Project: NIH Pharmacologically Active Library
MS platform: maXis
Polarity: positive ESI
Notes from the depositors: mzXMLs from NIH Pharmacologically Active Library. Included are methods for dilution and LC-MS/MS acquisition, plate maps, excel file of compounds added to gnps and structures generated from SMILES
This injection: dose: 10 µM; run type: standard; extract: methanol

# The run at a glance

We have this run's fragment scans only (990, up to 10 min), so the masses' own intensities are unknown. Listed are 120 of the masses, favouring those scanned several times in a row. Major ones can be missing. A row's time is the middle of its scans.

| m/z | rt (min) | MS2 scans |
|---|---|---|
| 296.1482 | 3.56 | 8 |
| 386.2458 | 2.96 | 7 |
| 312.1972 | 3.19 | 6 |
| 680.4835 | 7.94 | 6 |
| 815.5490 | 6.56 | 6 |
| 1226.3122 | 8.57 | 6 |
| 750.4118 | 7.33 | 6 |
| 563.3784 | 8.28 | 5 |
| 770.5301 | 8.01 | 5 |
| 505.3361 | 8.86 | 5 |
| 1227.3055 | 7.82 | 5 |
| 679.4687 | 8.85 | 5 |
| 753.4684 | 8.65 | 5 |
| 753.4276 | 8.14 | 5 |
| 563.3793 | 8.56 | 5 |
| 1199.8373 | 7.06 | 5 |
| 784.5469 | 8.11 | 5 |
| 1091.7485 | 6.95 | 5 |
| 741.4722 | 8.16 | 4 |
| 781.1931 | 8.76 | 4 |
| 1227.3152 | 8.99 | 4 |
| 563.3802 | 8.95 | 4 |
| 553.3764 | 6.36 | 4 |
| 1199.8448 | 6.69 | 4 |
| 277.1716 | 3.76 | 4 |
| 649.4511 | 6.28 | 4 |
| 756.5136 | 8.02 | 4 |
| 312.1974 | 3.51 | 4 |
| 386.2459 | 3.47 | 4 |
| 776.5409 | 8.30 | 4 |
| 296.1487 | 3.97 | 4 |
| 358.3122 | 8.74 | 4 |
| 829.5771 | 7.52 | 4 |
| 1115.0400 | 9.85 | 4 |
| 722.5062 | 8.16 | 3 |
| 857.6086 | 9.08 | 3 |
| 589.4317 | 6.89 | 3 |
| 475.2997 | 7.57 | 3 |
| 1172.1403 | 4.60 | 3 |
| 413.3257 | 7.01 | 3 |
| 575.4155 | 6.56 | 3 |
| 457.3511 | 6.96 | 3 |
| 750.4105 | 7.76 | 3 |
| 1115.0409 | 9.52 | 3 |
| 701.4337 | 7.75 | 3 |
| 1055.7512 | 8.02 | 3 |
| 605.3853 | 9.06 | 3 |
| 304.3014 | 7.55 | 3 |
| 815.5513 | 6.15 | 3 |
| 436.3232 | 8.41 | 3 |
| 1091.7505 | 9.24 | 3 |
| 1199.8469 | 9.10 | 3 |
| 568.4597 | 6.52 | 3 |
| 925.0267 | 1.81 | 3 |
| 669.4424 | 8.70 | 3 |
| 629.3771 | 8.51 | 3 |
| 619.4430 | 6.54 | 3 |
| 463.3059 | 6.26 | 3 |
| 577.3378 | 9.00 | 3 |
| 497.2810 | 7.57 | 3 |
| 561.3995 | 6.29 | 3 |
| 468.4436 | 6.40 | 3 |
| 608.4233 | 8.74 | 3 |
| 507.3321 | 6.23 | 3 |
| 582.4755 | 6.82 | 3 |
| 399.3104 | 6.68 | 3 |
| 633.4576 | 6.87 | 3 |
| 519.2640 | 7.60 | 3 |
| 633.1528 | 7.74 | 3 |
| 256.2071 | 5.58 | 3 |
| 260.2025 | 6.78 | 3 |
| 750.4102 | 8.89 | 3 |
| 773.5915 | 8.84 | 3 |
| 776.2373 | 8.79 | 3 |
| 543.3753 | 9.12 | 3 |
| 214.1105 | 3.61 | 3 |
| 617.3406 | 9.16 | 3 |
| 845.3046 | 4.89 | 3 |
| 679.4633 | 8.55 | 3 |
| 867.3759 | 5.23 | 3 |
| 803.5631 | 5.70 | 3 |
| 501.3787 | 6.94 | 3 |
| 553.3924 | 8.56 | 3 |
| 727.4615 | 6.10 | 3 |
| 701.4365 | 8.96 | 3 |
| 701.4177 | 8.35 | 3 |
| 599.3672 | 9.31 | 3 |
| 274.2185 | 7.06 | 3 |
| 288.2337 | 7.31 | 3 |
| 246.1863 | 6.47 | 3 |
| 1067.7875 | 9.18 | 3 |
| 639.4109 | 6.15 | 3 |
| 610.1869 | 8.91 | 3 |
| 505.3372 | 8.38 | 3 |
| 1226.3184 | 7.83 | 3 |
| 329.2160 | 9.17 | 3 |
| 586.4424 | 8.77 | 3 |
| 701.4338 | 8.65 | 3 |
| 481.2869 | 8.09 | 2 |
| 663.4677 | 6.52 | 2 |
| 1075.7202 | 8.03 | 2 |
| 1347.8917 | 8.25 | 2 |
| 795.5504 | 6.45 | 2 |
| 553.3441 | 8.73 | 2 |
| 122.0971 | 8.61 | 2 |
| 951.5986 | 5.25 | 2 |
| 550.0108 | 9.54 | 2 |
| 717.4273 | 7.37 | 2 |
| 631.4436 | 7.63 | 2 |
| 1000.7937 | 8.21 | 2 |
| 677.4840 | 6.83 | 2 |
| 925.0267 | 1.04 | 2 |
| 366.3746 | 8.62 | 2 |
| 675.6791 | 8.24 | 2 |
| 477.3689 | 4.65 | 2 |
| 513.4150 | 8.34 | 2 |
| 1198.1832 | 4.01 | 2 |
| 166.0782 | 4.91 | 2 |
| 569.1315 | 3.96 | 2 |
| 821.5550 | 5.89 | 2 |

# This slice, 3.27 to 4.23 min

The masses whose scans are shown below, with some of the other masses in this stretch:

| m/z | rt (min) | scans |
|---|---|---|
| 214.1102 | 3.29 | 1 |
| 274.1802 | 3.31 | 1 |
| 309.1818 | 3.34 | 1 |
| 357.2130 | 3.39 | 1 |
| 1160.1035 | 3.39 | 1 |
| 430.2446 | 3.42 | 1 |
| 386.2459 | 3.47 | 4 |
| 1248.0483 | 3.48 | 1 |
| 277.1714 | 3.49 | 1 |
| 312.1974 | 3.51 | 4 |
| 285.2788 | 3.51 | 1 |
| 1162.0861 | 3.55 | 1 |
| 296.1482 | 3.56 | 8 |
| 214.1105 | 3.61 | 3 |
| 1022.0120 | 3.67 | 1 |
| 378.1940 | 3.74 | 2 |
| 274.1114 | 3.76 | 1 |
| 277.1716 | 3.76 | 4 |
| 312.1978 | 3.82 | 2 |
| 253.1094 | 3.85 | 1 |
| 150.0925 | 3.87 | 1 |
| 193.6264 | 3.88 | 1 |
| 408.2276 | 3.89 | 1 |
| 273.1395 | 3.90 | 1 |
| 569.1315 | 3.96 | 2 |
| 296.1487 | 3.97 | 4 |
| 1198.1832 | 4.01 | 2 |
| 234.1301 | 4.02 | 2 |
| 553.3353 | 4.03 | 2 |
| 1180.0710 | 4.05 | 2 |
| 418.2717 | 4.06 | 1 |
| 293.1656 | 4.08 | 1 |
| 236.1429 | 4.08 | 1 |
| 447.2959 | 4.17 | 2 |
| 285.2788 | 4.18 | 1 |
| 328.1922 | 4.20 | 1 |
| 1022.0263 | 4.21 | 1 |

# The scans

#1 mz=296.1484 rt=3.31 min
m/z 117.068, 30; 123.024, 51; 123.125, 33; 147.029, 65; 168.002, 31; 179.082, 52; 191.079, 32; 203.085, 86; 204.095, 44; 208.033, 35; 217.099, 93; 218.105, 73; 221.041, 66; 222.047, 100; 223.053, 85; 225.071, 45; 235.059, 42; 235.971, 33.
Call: Tentatively Dosulepin, CN(C)CCC=C1c2ccccc2CSc2ccccc21 (C19H21NS, [M+H]+). Some main peaks are unassigned, so the spectrum may be mixed.

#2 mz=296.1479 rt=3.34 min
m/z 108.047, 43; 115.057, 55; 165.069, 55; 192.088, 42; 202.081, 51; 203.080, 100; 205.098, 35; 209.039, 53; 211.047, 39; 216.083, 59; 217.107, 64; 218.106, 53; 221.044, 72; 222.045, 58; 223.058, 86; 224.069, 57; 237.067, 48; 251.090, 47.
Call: Best ion formula, uncertain: C19H22NS+. Some main peaks are unassigned, so the spectrum may be mixed.

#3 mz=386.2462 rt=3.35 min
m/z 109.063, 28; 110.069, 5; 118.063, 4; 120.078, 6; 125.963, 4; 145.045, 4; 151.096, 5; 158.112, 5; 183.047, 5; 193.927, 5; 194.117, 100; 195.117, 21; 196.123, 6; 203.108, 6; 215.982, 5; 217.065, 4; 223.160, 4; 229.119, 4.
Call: C22H31N3O3, seen as [M+H]+; assigned to COc1ccccc1N1CCN(CCN2C(=O)CC3(CCCC3)CC2=O)CC1. Estimated probability 0.95. Likely class: Diazinanes.
Candidates for C22H31N3O3 [M+H]+, with the chance of each:
0.95 COc1ccccc1N1CCN(CCN2C(=O)CC3(CCCC3)CC2=O)CC1
0.05 other
Assigned peaks:
229.119 C15H17O2+ (C7H15N3O lost)
203.108 C13H15O2+ (C9H17N3O lost)
195.117 C15H15+ (C7H17N3O3 lost)
194.117 C11H16NO2+ (piece *CCN1C(=O)CC2(CCCC2)CC1=O)
109.063 C7H9O+ (piece *c1ccccc1OC)

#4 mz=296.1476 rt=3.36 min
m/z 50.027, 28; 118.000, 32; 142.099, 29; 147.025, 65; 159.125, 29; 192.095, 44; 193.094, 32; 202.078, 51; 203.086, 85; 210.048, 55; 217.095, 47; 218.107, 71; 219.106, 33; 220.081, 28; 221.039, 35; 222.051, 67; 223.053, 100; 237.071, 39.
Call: The ion is C19H22NS+.

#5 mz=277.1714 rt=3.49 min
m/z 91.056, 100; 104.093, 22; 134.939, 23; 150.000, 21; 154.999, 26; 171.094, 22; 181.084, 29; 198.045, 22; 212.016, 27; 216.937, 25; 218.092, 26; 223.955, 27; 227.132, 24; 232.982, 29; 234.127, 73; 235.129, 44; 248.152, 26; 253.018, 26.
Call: Best ion formula, uncertain: C19H21N2+. Some main peaks are unassigned, so the spectrum may be mixed.

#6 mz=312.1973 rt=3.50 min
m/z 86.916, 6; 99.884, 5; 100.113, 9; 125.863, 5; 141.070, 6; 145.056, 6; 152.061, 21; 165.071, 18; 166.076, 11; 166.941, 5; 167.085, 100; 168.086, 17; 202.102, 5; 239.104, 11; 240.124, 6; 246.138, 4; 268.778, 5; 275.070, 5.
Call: The ion is C20H26NO2+. Estimated probability 0.92.
Assigned peaks:
239.104 C16H15O2+ (C4H11N lost)
167.085 C13H11+ (C7H15NO2 lost)
165.071 C13H9+ (C7H17NO2 lost)
141.070 C11H9+ (C9H17NO2 lost)
100.113 C6H14N+

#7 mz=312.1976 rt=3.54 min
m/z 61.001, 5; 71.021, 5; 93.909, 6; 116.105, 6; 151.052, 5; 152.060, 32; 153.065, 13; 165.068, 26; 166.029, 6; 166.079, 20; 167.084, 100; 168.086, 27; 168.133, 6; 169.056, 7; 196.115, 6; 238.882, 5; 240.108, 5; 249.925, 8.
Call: The ion is C20H26NO2+. Estimated probability 0.92.
Assigned peaks:
167.084 C13H11+ (C7H15NO2 lost)
165.068 C13H9+ (C7H17NO2 lost)
151.052 C12H7+ (C8H19NO2 lost)
116.105 C6H14NO+ (C14H12O lost)

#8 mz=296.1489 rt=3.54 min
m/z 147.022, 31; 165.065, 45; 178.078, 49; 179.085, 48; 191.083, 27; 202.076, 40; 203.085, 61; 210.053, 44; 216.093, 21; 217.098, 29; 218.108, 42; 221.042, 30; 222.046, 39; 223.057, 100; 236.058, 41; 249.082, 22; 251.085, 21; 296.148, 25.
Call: Tentatively Dosulepin, CN(C)CCC=C1c2ccccc2CSc2ccccc21 (C19H21NS, [M+H]+). Some main peaks are unassigned, so the spectrum may be mixed.

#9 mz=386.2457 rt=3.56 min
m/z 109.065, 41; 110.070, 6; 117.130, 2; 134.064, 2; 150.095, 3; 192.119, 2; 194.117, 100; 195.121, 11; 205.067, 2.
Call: C22H31N3O3, seen as [M+H]+; assigned to COc1ccccc1N1CCN(CCN2C(=O)CC3(CCCC3)CC2=O)CC1. Estimated probability 0.98.
Candidates for C22H31N3O3 [M+H]+, with the chance of each:
0.98 COc1ccccc1N1CCN(CCN2C(=O)CC3(CCCC3)CC2=O)CC1
0.02 other
Assigned peaks:
194.117 C11H16NO2+ (piece *CCN1C(=O)CC2(CCCC2)CC1=O)
109.065 C7H9O+ (piece *c1ccccc1OC)

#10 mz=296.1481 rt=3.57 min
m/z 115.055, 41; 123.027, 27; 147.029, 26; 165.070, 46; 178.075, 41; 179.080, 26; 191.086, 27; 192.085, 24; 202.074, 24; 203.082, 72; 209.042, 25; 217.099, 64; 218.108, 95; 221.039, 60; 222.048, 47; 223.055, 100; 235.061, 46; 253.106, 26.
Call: Tentatively Dosulepin, CN(C)CCC=C1c2ccccc2CSc2ccccc21 (C19H21NS, [M+H]+). Estimated probability 0.61.
Candidates for C19H21NS [M+H]+, with the chance of each:
0.61 Dosulepin, CN(C)CCC=C1c2ccccc2CSc2ccccc21
0.39 other
Assigned peaks:
253.106 C17H17S+ (C2H5N lost)
223.055 C15H11S+ (C4H11N lost)
217.099 C17H13+
209.042 C14H9S+ (C5H13N lost)
192.085 C11H14NS+ (C8H8 lost)
191.086 C15H11+ (C4H11NS lost)
165.070 C13H9+ (C6H13NS lost)
123.027 C7H7S+ (C12H15N lost)
115.055 C9H7+ (C10H15NS lost)

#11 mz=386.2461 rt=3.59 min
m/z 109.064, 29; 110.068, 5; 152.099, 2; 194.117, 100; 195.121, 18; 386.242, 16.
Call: C22H31N3O3, seen as [M+H]+; assigned to COc1ccccc1N1CCN(CCN2C(=O)CC3(CCCC3)CC2=O)CC1. Estimated probability 0.99. Likely class: Diazinanes.
Candidates for C22H31N3O3 [M+H]+, with the chance of each:
0.99 COc1ccccc1N1CCN(CCN2C(=O)CC3(CCCC3)CC2=O)CC1
0.01 other
Assigned peaks:
386.242 C22H32N3O3+ precursor
194.117 C11H16NO2+ (piece *CCN1C(=O)CC2(CCCC2)CC1=O)
109.064 C7H9O+ (piece *c1ccccc1OC)

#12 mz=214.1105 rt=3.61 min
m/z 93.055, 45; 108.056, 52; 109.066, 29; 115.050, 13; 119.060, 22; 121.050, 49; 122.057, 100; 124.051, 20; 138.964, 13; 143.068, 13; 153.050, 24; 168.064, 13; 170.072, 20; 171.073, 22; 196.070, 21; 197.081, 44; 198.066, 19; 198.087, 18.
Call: C11H11N5, seen as [M+H]+; assigned to phenazopyridine, N=c1ccc(N=Nc2ccccc2)c(N)[nH]1. Estimated probability 1.00. Likely class: Pyridines and derivatives.
Candidates for C11H11N5 [M+H]+, with the chance of each:
1.00 phenazopyridine, N=c1ccc(N=Nc2ccccc2)c(N)[nH]1
0.00 other
Assigned peaks:
197.081 C11H9N4+ (NH3 lost)
170.072 C10H8N3+ (CH4N2 lost)
121.050 C5H5N4+ (C6H7N lost)
119.060 C7H7N2+ (C4H5N3 lost)
108.056 C5H6N3+ (piece *c1ccc(=N)[nH]c1N)

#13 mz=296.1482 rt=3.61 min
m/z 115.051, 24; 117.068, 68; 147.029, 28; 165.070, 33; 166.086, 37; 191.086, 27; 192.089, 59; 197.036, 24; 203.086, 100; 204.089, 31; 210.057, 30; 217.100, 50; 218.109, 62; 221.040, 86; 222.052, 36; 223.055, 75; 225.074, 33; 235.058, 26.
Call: Tentatively Dosulepin, CN(C)CCC=C1c2ccccc2CSc2ccccc21 (C19H21NS, [M+H]+). Some main peaks are unassigned, so the spectrum may be mixed.

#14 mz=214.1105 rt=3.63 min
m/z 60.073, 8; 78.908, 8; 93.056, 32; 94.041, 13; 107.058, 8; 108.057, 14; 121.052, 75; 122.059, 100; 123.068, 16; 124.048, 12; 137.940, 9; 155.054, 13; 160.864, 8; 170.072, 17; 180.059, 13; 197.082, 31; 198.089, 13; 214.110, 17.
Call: [M+H]+ of C11H11N5, probably phenazopyridine, N=c1ccc(N=Nc2ccccc2)c(N)[nH]1. Estimated probability 0.80. Likely class: Pyridines and derivatives.
Candidates for C11H11N5 [M+H]+, with the chance of each:
0.80 phenazopyridine, N=c1ccc(N=Nc2ccccc2)c(N)[nH]1
0.20 other
Assigned peaks:
214.110 C11H12N5+ precursor
197.082 C11H9N4+ (NH3 lost)
170.072 C10H8N3+ (CH4N2 lost)
123.068 C5H7N4+ (C6H5N lost)
121.052 C5H5N4+ (C6H7N lost)
108.057 C5H6N3+ (piece *c1ccc(=N)[nH]c1N)
107.058 C6H7N2+ (piece *N=Nc1ccccc1)
94.041 C4H4N3+ (C7H8N2 lost)

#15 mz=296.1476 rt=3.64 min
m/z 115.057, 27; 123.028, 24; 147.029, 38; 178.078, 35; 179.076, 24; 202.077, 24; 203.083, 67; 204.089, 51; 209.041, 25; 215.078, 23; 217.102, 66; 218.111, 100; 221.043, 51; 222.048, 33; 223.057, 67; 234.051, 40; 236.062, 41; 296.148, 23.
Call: Tentatively Dosulepin, CN(C)CCC=C1c2ccccc2CSc2ccccc21 (C19H21NS, [M+H]+). Estimated probability 0.61.
Candidates for C19H21NS [M+H]+, with the chance of each:
0.61 Dosulepin, CN(C)CCC=C1c2ccccc2CSc2ccccc21
0.39 other
Assigned peaks:
296.148 C19H22NS+ precursor
223.057 C15H11S+ (C4H11N lost)
209.041 C14H9S+ (C5H13N lost)
203.083 C16H11+
123.028 C7H7S+ (C12H15N lost)
115.057 C6H11S+ (C13H11N lost)

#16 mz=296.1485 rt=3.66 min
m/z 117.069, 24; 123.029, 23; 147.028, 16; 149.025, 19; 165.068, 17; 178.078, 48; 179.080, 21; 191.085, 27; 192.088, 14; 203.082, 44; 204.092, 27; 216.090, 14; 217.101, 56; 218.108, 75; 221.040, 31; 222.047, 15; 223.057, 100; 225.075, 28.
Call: Tentatively Dosulepin, CN(C)CCC=C1c2ccccc2CSc2ccccc21 (C19H21NS, [M+H]+). Estimated probability 0.61.
Candidates for C19H21NS [M+H]+, with the chance of each:
0.61 Dosulepin, CN(C)CCC=C1c2ccccc2CSc2ccccc21
0.39 other
Assigned peaks:
225.075 C15H13S+ (C4H9N lost)
223.057 C15H11S+ (C4H11N lost)
217.101 C17H13+
191.085 C15H11+ (C4H11NS lost)
165.068 C13H9+ (C6H13NS lost)
117.069 C9H9+ (C10H13NS lost)

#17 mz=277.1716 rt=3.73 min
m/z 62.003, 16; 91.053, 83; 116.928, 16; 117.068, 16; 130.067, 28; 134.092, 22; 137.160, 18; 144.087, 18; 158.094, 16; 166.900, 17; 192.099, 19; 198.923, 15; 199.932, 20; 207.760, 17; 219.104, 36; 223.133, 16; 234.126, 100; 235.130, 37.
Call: Best ion formula, uncertain: C19H21N2+. Some main peaks are unassigned, so the spectrum may be mixed.

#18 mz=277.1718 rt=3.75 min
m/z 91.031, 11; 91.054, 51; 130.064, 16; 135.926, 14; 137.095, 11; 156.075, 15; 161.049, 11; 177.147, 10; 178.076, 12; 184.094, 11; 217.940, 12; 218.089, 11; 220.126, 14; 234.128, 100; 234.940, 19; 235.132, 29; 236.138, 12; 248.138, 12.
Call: Best ion formula, uncertain: C19H21N2+. Estimated probability 0.90. Likely class: Indoles and derivatives.
Assigned peaks:
234.128 C17H16N+ (C2H5N lost)
130.064 C9H8N+ (C10H13N lost)
91.054 C7H7+ (C12H14N2 lost)

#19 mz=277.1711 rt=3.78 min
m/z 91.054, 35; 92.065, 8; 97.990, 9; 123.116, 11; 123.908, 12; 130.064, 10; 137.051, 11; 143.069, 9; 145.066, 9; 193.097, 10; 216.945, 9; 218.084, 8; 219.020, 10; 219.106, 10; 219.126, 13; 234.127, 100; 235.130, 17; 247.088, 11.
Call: Best ion formula, uncertain: C19H21N2+. Estimated probability 0.90. Likely class: Indoles and derivatives.
Assigned peaks:
234.127 C17H16N+ (C2H5N lost)
130.064 C9H8N+ (C10H13N lost)
123.116 C9H15+ (C10H6N2 lost)
91.054 C7H7+ (C12H14N2 lost)

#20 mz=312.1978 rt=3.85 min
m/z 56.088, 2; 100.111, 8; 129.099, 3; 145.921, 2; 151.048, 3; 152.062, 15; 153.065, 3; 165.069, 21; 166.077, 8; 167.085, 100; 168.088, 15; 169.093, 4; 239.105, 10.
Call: The ion is C20H26NO2+. Estimated probability 0.92.
Assigned peaks:
239.105 C16H15O2+ (C4H11N lost)
167.085 C13H11+ (C7H15NO2 lost)
165.069 C13H9+ (C7H17NO2 lost)
100.111 C6H14N+

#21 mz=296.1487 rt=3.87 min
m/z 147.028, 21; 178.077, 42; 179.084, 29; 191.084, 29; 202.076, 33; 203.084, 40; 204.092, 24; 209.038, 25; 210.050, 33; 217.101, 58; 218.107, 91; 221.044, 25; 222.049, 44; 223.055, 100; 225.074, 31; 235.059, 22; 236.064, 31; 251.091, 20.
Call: C19H21NS, seen as [M+H]+; assigned to Dosulepin, CN(C)CCC=C1c2ccccc2CSc2ccccc21. Estimated probability 0.97.
Candidates for C19H21NS [M+H]+, with the chance of each:
0.97 Dosulepin, CN(C)CCC=C1c2ccccc2CSc2ccccc21
0.03 other
Assigned peaks:
251.091 C17H15S+ (C2H7N lost)
225.074 C15H13S+ (piece *C=C1c2ccccc2CSc2ccccc21)
223.055 C15H11S+ (piece *C=C1c2ccccc2CSc2ccccc21)
217.101 C17H13+
203.084 C16H11+
191.084 C15H11+ (C4H11NS lost)
179.084 C14H11+ (C5H11NS lost)

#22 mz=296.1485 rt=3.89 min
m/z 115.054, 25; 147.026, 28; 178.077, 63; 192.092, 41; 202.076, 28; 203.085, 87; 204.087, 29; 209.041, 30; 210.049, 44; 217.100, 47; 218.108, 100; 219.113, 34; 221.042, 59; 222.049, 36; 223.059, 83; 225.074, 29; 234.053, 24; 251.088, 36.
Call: The ion is C19H22NS+. Estimated probability 1.00.
Assigned peaks:
251.088 C17H15S+ (C2H7N lost)
225.074 C15H13S+ (C4H9N lost)
223.059 C15H11S+ (C4H11N lost)
217.100 C17H13+
209.041 C14H9S+ (C5H13N lost)
203.085 C16H11+
147.026 C9H7S+ (C10H15N lost)
115.054 C9H7+ (C10H15NS lost)

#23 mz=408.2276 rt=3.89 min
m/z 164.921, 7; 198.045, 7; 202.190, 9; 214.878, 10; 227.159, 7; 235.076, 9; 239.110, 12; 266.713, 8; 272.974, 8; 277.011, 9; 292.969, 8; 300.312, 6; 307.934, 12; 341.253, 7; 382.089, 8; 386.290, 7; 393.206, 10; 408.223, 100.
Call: Best ion formula, uncertain: C22H31N3NaO3+. Another ion of the same compound would help confirm this.

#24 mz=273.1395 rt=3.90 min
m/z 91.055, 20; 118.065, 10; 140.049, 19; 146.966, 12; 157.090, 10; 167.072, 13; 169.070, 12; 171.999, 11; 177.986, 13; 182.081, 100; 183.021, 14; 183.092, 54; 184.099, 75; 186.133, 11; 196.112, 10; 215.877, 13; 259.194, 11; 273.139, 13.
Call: Best ion formula, uncertain: C19H17N2+. Estimated probability 0.62.
Assigned peaks:
273.139 C19H17N2+ precursor
196.112 C14H14N+ (C5H3N lost)
183.092 C12H11N2+ (C7H6 lost)
140.049 C10H6N+ (C9H11N lost)
118.065 C8H8N+ (C11H9N lost)
91.055 C7H7+ (C12H10N2 lost)

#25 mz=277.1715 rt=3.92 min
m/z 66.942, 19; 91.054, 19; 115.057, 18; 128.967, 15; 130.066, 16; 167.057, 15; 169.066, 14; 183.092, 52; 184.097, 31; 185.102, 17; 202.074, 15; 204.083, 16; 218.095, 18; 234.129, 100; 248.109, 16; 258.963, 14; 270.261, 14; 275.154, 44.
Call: Best ion formula, uncertain: C19H21N2+.

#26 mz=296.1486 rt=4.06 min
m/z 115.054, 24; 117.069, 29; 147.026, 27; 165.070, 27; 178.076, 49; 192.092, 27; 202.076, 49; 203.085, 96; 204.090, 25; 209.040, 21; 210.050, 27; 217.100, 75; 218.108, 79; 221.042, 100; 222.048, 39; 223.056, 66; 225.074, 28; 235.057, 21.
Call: The ion is C19H22NS+. Estimated probability 1.00.
Assigned peaks:
225.074 C15H13S+ (C4H9N lost)
223.056 C15H11S+ (C4H11N lost)
217.100 C17H13+
209.040 C14H9S+ (C5H13N lost)
203.085 C16H11+
165.070 C13H9+ (C6H13NS lost)
147.026 C9H7S+ (C10H15N lost)
117.069 C9H9+ (C10H13NS lost)
115.054 C9H7+ (C10H15NS lost)

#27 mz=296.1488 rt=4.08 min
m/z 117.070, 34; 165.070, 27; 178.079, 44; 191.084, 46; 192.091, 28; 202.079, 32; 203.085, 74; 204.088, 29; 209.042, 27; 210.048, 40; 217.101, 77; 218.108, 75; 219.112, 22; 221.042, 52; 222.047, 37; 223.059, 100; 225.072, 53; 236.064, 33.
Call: The ion is C19H22NS+. Estimated probability 1.00.
Assigned peaks:
225.072 C15H13S+ (C4H9N lost)
223.059 C15H11S+ (C4H11N lost)
217.101 C17H13+
209.042 C14H9S+ (C5H13N lost)
203.085 C16H11+
191.084 C15H11+ (C4H11NS lost)
165.070 C13H9+ (C6H13NS lost)
117.070 C9H9+ (C10H13NS lost)

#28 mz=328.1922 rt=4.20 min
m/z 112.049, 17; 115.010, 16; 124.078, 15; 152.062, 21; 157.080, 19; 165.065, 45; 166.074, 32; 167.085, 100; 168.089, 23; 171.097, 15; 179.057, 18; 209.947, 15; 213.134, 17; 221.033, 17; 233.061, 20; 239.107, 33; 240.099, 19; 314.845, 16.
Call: Best ion formula, uncertain: C20H26NO3+. Some main peaks are unassigned, so the spectrum may be mixed.

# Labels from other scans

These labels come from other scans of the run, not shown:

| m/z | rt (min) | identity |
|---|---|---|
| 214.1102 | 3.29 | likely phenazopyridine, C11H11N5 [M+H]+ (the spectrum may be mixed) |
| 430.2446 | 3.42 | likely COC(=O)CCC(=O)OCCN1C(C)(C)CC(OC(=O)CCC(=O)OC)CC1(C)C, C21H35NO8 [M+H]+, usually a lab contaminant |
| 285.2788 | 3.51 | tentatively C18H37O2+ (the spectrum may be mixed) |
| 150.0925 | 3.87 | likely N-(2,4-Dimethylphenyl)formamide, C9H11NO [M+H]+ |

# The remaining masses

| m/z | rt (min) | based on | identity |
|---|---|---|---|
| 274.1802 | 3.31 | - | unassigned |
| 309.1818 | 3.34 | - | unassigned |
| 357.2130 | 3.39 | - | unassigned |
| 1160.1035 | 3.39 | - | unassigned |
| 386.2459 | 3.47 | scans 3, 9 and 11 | COc1ccccc1N1CCN(CCN2C(=O)CC3(CCCC3)CC2=O)CC1, C22H31N3O3 [M+H]+ |
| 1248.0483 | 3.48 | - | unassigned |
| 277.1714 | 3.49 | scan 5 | tentatively C19H21N2+ (the spectrum may be mixed) |
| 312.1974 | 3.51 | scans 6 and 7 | C20H26NO2+ |
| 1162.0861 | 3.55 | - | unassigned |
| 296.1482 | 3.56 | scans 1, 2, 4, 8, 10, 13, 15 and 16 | tentatively Dosulepin, C19H21NS [M+H]+ (the spectrum may be mixed) |
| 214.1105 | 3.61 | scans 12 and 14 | phenazopyridine, C11H11N5 [M+H]+ |
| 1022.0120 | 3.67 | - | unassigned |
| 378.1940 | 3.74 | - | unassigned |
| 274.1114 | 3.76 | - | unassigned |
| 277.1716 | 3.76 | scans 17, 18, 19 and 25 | tentatively C19H21N2+ (the spectrum may be mixed) |
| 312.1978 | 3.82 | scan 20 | C20H26NO2+ |
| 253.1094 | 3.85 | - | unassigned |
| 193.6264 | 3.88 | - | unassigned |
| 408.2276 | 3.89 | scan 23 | tentatively C22H31N3NaO3+ |
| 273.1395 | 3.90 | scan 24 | tentatively C19H17N2+ |
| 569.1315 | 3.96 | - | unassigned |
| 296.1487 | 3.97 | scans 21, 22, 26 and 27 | Dosulepin, C19H21NS [M+H]+ |
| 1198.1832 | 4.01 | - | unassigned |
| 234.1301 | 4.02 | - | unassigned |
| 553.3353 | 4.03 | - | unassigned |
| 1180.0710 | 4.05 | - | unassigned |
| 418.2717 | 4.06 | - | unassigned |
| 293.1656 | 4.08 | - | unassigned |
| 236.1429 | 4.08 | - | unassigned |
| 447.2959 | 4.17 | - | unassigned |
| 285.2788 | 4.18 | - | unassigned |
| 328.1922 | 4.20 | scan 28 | tentatively C20H26NO3+ (the spectrum may be mixed) |
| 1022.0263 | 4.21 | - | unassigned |